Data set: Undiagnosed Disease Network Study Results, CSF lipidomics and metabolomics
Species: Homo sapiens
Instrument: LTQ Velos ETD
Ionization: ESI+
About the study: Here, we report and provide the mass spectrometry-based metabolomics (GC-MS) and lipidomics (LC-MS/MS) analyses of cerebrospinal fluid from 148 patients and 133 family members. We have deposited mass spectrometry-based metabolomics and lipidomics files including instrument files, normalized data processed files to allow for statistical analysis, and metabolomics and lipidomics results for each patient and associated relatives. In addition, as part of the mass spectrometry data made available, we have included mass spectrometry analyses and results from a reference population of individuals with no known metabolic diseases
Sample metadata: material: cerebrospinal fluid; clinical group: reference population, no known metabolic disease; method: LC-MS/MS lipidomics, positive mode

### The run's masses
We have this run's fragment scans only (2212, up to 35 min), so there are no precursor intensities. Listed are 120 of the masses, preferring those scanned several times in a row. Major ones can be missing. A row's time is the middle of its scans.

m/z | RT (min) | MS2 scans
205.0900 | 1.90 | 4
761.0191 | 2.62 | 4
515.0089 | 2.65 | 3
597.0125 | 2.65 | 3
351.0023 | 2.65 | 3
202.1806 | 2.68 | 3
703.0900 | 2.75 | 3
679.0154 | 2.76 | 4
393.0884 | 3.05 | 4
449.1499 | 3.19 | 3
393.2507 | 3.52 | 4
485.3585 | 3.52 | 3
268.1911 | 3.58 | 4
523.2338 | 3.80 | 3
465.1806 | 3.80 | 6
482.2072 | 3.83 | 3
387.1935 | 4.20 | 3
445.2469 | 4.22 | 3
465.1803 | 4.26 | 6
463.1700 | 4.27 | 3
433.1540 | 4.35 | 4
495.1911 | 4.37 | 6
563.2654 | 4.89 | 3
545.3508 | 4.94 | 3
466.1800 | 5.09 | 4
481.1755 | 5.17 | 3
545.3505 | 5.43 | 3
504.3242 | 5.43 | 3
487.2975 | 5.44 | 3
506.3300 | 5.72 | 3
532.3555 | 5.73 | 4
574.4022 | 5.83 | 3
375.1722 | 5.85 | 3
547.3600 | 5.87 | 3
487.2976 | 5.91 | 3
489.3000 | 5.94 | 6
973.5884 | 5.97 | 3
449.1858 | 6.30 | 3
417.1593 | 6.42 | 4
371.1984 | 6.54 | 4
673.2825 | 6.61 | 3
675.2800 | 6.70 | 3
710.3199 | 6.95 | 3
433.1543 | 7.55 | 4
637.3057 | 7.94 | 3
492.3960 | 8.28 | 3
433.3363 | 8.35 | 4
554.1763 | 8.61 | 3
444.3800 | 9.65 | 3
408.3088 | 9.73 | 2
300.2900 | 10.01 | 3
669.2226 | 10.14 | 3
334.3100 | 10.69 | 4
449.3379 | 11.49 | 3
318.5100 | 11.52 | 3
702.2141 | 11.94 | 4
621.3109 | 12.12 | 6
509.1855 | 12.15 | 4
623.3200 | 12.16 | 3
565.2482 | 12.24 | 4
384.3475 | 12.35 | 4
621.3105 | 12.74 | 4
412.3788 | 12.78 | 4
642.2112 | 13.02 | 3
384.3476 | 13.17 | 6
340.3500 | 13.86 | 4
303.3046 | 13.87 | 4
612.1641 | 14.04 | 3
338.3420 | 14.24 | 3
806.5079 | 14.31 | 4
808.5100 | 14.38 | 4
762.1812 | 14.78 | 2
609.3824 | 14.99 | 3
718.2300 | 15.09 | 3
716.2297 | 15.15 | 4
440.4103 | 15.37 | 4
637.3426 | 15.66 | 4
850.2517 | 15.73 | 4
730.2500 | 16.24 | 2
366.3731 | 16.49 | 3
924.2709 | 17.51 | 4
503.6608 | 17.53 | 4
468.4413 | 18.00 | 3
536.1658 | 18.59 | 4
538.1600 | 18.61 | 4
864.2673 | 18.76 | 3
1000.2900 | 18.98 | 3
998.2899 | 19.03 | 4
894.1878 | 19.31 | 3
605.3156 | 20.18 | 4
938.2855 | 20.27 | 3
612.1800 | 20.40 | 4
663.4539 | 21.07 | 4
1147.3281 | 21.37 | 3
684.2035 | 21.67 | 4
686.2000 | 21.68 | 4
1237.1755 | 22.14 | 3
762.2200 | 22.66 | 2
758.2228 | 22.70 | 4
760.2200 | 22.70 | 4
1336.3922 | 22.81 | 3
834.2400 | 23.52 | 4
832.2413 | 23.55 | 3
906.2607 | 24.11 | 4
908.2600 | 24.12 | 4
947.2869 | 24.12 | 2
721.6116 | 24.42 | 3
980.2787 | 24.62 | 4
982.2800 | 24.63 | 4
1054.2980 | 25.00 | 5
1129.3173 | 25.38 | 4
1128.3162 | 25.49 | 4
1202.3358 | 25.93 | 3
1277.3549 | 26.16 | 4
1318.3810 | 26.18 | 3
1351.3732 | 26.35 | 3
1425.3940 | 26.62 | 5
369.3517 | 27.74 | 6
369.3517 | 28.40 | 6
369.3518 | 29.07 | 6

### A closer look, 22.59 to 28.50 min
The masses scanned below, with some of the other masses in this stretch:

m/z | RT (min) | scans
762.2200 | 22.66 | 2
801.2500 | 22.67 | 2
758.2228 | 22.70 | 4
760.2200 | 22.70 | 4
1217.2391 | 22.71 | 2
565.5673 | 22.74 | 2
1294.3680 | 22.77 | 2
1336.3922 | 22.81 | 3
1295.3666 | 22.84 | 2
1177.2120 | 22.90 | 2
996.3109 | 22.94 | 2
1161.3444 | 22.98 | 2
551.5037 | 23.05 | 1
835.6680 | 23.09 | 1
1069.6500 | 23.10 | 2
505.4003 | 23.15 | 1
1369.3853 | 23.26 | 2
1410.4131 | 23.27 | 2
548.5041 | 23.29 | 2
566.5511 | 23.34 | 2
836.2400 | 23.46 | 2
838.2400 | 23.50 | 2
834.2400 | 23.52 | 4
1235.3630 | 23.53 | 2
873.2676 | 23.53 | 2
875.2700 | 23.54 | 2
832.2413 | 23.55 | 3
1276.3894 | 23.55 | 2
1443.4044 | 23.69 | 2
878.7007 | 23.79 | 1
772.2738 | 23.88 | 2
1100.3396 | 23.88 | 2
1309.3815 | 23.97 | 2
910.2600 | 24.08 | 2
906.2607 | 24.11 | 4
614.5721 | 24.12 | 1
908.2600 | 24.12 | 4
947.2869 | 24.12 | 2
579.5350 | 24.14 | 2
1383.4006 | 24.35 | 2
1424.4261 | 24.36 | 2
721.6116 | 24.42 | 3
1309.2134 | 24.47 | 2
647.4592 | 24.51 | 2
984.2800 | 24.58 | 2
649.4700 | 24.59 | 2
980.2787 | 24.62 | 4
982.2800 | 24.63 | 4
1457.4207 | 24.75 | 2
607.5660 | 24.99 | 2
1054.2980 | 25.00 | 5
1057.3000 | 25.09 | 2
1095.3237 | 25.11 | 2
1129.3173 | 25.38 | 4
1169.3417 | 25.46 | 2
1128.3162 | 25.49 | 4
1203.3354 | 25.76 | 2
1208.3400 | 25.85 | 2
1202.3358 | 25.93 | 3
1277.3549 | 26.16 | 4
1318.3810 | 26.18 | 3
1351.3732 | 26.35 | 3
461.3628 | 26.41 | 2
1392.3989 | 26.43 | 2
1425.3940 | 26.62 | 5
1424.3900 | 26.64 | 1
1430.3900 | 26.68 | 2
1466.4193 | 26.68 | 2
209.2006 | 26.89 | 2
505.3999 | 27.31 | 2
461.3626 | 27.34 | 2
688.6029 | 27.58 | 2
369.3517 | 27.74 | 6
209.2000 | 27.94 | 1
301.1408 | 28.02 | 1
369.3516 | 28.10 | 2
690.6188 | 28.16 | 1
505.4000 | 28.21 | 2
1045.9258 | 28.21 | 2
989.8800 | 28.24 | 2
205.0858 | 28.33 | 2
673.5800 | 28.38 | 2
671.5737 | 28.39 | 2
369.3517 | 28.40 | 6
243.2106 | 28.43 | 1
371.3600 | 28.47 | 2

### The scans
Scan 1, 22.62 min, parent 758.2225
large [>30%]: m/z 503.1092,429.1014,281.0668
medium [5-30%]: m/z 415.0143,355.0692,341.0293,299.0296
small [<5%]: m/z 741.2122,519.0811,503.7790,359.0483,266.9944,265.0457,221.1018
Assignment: Reads as siloxane background ion. A better scan would help confirm this.

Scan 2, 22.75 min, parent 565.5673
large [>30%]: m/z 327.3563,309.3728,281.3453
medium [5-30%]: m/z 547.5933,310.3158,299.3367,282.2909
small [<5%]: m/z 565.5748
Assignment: Best ion formula, uncertain: C36H73N2O2+. A better scan would help confirm this. Some main peaks are unassigned, so the spectrum may be mixed.

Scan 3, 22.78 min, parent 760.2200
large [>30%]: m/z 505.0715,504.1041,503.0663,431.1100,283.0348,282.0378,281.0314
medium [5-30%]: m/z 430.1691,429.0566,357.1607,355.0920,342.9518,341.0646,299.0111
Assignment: Reads as siloxane background ion. A better scan would help confirm this.

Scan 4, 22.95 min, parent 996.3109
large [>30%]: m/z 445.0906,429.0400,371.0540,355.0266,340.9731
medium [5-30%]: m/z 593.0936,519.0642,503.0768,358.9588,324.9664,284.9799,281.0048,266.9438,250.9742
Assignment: Reads as siloxane background ion. A better scan would help confirm this.

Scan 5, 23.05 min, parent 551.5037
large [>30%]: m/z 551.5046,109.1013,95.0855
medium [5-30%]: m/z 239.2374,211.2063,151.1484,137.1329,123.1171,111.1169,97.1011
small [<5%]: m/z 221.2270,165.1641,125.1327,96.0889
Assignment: The ion is C35H67O4+. Class: Glycerolipids.
Peak formulas, by exact mass:
- m/z 95.0855 C7H11+
- m/z 97.1011 C7H13+
- m/z 109.1013 C8H13+
- m/z 111.1169 C8H15+
- m/z 123.1171 C9H15+
- m/z 125.1327 C9H17+
- m/z 137.1329 C10H17+
- m/z 151.1484 C11H19+
- m/z 165.1641 C12H21+
- m/z 211.2063 C14H27O+
- m/z 221.2270 C16H29+
- m/z 239.2374 C16H31O+
- m/z 551.5046 C35H67O4+ precursor

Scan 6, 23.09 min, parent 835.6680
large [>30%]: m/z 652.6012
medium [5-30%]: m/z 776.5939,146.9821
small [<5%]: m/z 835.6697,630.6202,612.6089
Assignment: Lipid SM 42:2;O2 (C47H93N2O6P, [M+Na]+); chains and positions are not fixed.
Peak formulas, by exact mass:
- m/z 146.9821 C2H5NaO4P+
- m/z 776.5939 C44H84NNaO6P+ (C3H9N lost)
- m/z 835.6697 C47H93N2NaO6P+ precursor

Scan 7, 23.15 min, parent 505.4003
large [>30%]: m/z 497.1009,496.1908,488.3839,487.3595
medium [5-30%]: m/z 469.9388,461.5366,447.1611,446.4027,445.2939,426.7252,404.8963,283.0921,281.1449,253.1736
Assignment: Best ion formula, uncertain: C30H53N2O4+. A better scan would help confirm this.

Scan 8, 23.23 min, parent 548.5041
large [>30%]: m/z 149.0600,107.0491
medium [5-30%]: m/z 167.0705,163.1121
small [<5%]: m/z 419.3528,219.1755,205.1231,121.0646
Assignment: Likely Irganox 1076, CCCCCCCCCCCCCCCCCCOC(=O)CCc1cc(C(C)(C)C)c(O)c(C(C)(C)C)c1 or a close isomer (C35H62O3, [M+NH4]+).
Peak formulas, by exact mass:
- m/z 107.0491 C7H7O+
- m/z 149.0600 C9H9O2+
- m/z 163.1121 C11H15O+
- m/z 167.0705 C9H11O3+
- m/z 205.1231 C13H17O2+

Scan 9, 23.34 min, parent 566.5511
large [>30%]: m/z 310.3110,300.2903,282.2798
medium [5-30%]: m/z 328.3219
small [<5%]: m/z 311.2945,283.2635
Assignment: C36H72NO3+; most likely C36H71NO3 as [M+H]+. No structure assigned. Class: Fatty Acyls.
Ranked candidates for C36H71NO3 [M+H]+:
- N-hexadecanoyl-N-(2-hydroxyethyl)octadecanamide, CCCCCCCCCCCCCCCCCC(=O)N(CCO)C(=O)CCCCCCCCCCCCCCC (0.06)
- CCCCCCCCCCCCCCCCCC(=O)NCCOC(=O)CCCCCCCCCCCCCCC (in silico) (0.03)
- CCCCCCCCCCCCCCCCCC(=O)OCCNC(=O)CCCCCCCCCCCCCCC (in silico) (0.03)
- not listed (0.88)
Peak formulas, by exact mass:
- m/z 282.2798 C18H36NO+
- m/z 283.2635 C18H35O2+
- m/z 300.2903 C18H38NO2+
- m/z 310.3110 C20H40NO+
- m/z 328.3219 C20H42NO2+

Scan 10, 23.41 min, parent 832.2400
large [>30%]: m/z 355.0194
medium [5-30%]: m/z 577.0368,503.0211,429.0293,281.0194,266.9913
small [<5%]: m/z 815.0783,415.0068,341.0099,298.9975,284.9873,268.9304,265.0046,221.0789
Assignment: Reads as siloxane background ion. A better scan would help confirm this.

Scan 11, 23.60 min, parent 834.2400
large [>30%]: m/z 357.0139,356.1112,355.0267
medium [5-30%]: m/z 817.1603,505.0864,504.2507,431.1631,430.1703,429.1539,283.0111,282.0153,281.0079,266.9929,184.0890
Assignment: Reads as siloxane background ion. A better scan would help confirm this.

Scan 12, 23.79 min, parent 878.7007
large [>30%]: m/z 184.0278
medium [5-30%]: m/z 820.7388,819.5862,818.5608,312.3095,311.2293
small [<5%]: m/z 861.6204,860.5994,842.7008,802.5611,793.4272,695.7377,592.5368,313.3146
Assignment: Best ion formula, uncertain: C52H97NO7P+. A better scan would help confirm this.

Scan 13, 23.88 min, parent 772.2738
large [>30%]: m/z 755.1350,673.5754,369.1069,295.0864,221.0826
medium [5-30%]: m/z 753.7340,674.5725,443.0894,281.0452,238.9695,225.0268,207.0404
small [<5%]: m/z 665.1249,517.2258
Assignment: Reads as siloxane background ion. A better scan would help confirm this.

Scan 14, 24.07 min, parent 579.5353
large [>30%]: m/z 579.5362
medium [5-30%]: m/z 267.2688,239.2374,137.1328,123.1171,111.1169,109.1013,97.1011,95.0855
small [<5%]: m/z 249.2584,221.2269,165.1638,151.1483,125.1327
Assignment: Best ion formula, uncertain: C37H71O4+.
Peak formulas, by exact mass:
- m/z 95.0855 C7H11+
- m/z 97.1011 C7H13+
- m/z 109.1013 C8H13+
- m/z 111.1169 C8H15+
- m/z 123.1171 C9H15+
- m/z 125.1327 C9H17+
- m/z 137.1328 C10H17+
- m/z 151.1483 C11H19+
- m/z 165.1638 C12H21+
- m/z 221.2269 C16H29+
- m/z 239.2374 C16H31O+
- m/z 249.2584 C18H33+
- m/z 267.2688 C18H35O+
- m/z 579.5362 C37H71O4+ precursor

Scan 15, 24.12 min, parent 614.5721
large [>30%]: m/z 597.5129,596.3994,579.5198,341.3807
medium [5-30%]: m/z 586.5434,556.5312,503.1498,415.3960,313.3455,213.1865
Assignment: Best ion formula, uncertain: C37H76NO5+.

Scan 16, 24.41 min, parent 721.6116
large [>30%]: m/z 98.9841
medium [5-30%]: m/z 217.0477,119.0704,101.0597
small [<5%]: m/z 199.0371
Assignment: Fragments with one fitting formula: 119.0704 C5H11O3+. Tentative formulas, best first: C41H86O7P+ 0.45.

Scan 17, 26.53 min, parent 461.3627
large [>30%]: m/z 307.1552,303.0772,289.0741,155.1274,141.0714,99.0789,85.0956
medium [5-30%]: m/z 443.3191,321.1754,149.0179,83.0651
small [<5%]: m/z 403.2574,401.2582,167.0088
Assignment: Best ion formula, uncertain: C29H49O4+. A better scan would help confirm this. Some main peaks are unassigned, so the spectrum may be mixed.

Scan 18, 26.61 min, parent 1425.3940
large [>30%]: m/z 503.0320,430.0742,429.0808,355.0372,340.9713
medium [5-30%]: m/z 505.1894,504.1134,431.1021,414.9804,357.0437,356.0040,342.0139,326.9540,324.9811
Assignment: Reads as siloxane background ion. A better scan would help confirm this.

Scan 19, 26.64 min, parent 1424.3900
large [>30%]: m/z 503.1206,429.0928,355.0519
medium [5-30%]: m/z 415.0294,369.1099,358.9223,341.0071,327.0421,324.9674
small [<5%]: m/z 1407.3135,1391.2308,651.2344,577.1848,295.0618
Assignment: Reads as siloxane background ion. A better scan would help confirm this.

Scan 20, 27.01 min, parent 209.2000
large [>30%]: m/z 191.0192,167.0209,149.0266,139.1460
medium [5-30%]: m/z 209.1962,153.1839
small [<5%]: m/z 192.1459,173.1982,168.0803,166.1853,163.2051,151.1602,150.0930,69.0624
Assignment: Best ion formula, uncertain: C13H25N2+. A better scan would help confirm this. Some main peaks are unassigned, so the spectrum may be mixed.

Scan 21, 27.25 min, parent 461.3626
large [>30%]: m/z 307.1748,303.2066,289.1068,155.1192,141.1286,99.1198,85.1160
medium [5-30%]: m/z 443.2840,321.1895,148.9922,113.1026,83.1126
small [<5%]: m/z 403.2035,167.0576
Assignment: Best ion formula, uncertain: C29H49O4+. Another ion of the same compound would help confirm this. Some main peaks are unassigned, so the spectrum may be mixed.

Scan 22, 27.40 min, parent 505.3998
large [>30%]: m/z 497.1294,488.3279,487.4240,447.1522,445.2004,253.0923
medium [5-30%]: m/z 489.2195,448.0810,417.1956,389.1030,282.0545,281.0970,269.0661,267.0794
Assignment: Best ion formula, uncertain: C30H53N2O4+. A better scan would help confirm this. Some main peaks are unassigned, so the spectrum may be mixed.

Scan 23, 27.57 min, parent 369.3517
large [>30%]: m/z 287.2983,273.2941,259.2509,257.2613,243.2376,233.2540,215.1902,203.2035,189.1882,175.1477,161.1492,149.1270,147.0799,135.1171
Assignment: The ion is C27H45+. A better scan would help confirm this. Some main peaks are unassigned, so the spectrum may be mixed.

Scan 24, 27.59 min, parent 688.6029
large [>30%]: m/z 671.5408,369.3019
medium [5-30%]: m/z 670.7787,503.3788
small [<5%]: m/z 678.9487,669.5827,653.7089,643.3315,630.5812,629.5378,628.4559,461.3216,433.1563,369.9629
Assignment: Best ion formula, uncertain: C47H78NO2+. A better scan would help confirm this.

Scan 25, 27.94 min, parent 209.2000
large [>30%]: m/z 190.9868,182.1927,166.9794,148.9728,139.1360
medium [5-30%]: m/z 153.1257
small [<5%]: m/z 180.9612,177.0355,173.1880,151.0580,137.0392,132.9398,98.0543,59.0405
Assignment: The ion is C13H25N2+. A better scan would help confirm this. Some main peaks are unassigned, so the spectrum may be mixed.

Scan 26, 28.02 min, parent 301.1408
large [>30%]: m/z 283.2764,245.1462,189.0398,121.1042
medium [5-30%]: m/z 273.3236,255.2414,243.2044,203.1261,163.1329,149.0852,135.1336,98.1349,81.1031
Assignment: Best ion formula, uncertain: C16H22NaO4+. A better scan would help confirm this.

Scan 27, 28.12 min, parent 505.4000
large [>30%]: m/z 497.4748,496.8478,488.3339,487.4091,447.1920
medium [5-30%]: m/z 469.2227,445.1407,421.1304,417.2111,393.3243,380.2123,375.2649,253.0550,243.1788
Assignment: The ion is C30H53N2O4+. A better scan would help confirm this. Some main peaks are unassigned, so the spectrum may be mixed.

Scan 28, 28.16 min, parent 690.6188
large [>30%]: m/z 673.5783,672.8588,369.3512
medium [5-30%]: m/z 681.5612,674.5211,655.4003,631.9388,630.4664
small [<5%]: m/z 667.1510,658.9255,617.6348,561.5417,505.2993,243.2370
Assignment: Best ion formula, uncertain: C47H80NO2+.

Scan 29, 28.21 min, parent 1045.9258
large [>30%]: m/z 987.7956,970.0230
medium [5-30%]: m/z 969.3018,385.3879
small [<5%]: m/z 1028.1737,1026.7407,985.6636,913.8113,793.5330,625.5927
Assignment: Best ion formula, uncertain: C61H126N2O8P+.

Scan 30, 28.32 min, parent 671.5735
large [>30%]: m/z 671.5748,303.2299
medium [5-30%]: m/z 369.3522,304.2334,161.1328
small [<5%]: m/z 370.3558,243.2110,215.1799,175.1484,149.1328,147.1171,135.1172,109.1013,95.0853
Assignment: [M+Na]+ of C45H76O2. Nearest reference: CE 18:2; the fit is partial.
Peak formulas, by exact mass:
- m/z 161.1328 C12H17+
- m/z 671.5748 C45H76NaO2+ precursor

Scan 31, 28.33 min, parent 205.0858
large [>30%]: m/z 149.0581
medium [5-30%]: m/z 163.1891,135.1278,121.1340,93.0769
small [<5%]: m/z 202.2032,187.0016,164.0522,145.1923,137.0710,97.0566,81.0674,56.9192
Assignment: Best ion formula, uncertain: C12H13O3+. A better scan would help confirm this. Some main peaks are unassigned, so the spectrum may be mixed.

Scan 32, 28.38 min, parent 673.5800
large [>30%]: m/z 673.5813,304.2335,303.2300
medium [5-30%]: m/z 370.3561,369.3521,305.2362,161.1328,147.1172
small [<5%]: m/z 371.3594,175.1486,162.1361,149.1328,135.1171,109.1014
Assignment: Best ion formula, uncertain: C41H78NaO5+. Another ion of the same compound would help confirm this.
Peak formulas, by exact mass:
- m/z 135.1171 C10H15+
- m/z 147.1172 C11H15+
- m/z 161.1328 C12H17+
- m/z 673.5813 C41H78NaO5+ precursor

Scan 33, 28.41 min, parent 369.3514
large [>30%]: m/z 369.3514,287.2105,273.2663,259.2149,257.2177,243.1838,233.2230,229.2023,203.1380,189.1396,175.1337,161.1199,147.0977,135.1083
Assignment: The ion is C27H45+. A better scan would help confirm this. Some main peaks are unassigned, so the spectrum may be mixed.

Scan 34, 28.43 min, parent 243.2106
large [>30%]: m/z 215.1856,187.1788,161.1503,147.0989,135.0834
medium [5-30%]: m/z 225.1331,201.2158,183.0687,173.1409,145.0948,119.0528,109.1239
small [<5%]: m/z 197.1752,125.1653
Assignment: The ion is C18H27+. A better scan would help confirm this. Some main peaks are unassigned, so the spectrum may be mixed.

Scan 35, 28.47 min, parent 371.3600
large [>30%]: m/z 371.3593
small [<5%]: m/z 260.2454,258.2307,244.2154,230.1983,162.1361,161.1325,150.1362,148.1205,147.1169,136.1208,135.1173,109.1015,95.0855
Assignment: Fragments with one fitting formula: 161.1325 C12H17+, 147.1169 C11H15+, 135.1173 C10H15+, 109.1015 C8H13+, 95.0855 C7H11+.

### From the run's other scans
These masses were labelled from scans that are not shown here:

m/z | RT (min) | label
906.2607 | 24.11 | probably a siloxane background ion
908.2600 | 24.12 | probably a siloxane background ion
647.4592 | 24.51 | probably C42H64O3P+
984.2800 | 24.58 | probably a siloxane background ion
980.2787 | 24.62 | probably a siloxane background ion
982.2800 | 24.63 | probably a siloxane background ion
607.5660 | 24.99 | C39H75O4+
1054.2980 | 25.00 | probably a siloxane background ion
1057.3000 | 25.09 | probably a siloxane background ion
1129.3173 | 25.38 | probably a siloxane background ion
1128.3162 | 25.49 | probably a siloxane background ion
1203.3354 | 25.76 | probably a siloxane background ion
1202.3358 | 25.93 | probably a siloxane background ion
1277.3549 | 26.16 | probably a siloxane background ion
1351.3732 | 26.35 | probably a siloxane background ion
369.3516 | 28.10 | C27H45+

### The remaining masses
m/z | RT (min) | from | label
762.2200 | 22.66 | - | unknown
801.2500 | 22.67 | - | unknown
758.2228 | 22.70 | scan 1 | probably a siloxane background ion
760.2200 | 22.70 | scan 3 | probably a siloxane background ion
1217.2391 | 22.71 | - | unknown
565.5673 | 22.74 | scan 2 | tentatively C36H73N2O2+ (the spectrum may be mixed)
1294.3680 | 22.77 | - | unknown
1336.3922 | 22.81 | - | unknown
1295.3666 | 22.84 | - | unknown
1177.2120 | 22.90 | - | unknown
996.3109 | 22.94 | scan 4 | probably a siloxane background ion
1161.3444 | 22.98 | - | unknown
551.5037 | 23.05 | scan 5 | C35H67O4+
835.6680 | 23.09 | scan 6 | SM 42:2;O2, C47H93N2O6P [M+Na]+
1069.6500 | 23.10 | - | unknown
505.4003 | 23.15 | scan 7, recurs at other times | tentatively C30H53N2O4+ (perhaps background, or a peak's tail)
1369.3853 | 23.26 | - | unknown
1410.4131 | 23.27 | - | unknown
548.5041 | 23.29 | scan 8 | likely Irganox 1076 or an isomer, C35H62O3 [M+NH4]+, usually a lab contaminant
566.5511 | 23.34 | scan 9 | probably C36H71NO3 [M+H]+
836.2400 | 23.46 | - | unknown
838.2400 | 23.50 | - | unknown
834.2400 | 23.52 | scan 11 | probably a siloxane background ion
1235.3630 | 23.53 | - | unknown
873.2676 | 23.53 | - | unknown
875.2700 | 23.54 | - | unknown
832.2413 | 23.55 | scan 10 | probably a siloxane background ion
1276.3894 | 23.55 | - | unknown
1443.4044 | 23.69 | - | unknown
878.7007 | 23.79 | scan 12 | tentatively C52H97NO7P+
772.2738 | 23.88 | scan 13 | probably a siloxane background ion
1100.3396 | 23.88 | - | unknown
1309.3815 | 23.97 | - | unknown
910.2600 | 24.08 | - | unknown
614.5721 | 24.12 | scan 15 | tentatively C37H76NO5+
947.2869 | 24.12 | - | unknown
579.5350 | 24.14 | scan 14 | tentatively C37H71O4+
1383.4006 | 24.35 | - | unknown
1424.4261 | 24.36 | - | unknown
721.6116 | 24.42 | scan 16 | unknown
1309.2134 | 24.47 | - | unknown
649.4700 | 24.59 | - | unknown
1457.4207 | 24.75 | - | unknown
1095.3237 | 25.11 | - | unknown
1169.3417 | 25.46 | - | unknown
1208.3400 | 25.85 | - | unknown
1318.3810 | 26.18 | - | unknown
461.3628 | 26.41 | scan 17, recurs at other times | tentatively C29H49O4+ (the spectrum may be mixed) (perhaps background, or a peak's tail)
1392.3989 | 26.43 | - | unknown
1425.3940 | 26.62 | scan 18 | probably a siloxane background ion
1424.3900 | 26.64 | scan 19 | probably a siloxane background ion
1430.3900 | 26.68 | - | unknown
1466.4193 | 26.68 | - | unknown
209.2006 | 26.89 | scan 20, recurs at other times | tentatively C13H25N2+ (the spectrum may be mixed) (perhaps background, or a peak's tail)
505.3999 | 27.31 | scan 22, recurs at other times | tentatively C30H53N2O4+ (the spectrum may be mixed) (perhaps background, or a peak's tail)
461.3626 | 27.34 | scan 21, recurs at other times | tentatively C29H49O4+ (the spectrum may be mixed) (perhaps background, or a peak's tail)
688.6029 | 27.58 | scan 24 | tentatively C47H78NO2+
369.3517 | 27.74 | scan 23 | probably C27H45+ (the spectrum may be mixed)
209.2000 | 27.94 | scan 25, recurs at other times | probably C13H25N2+ (the spectrum may be mixed) (perhaps background, or a peak's tail)
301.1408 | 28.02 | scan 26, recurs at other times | tentatively C16H22NaO4+ (perhaps background, or a peak's tail)
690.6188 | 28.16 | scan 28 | tentatively C47H80NO2+
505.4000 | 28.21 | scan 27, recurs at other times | probably C30H53N2O4+ (the spectrum may be mixed) (perhaps background, or a peak's tail)
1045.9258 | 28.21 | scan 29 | tentatively C61H126N2O8P+
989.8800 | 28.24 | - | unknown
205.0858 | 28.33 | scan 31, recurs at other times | tentatively C12H13O3+ (the spectrum may be mixed) (perhaps background, or a peak's tail)
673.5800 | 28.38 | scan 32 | tentatively C41H78NaO5+
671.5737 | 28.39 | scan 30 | tentatively CE 18:2 or an isomer, C45H76O2 [M+Na]+
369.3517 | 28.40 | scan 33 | probably C27H45+ (the spectrum may be mixed)
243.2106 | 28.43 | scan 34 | probably C18H27+ (the spectrum may be mixed)
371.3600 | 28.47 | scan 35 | unknown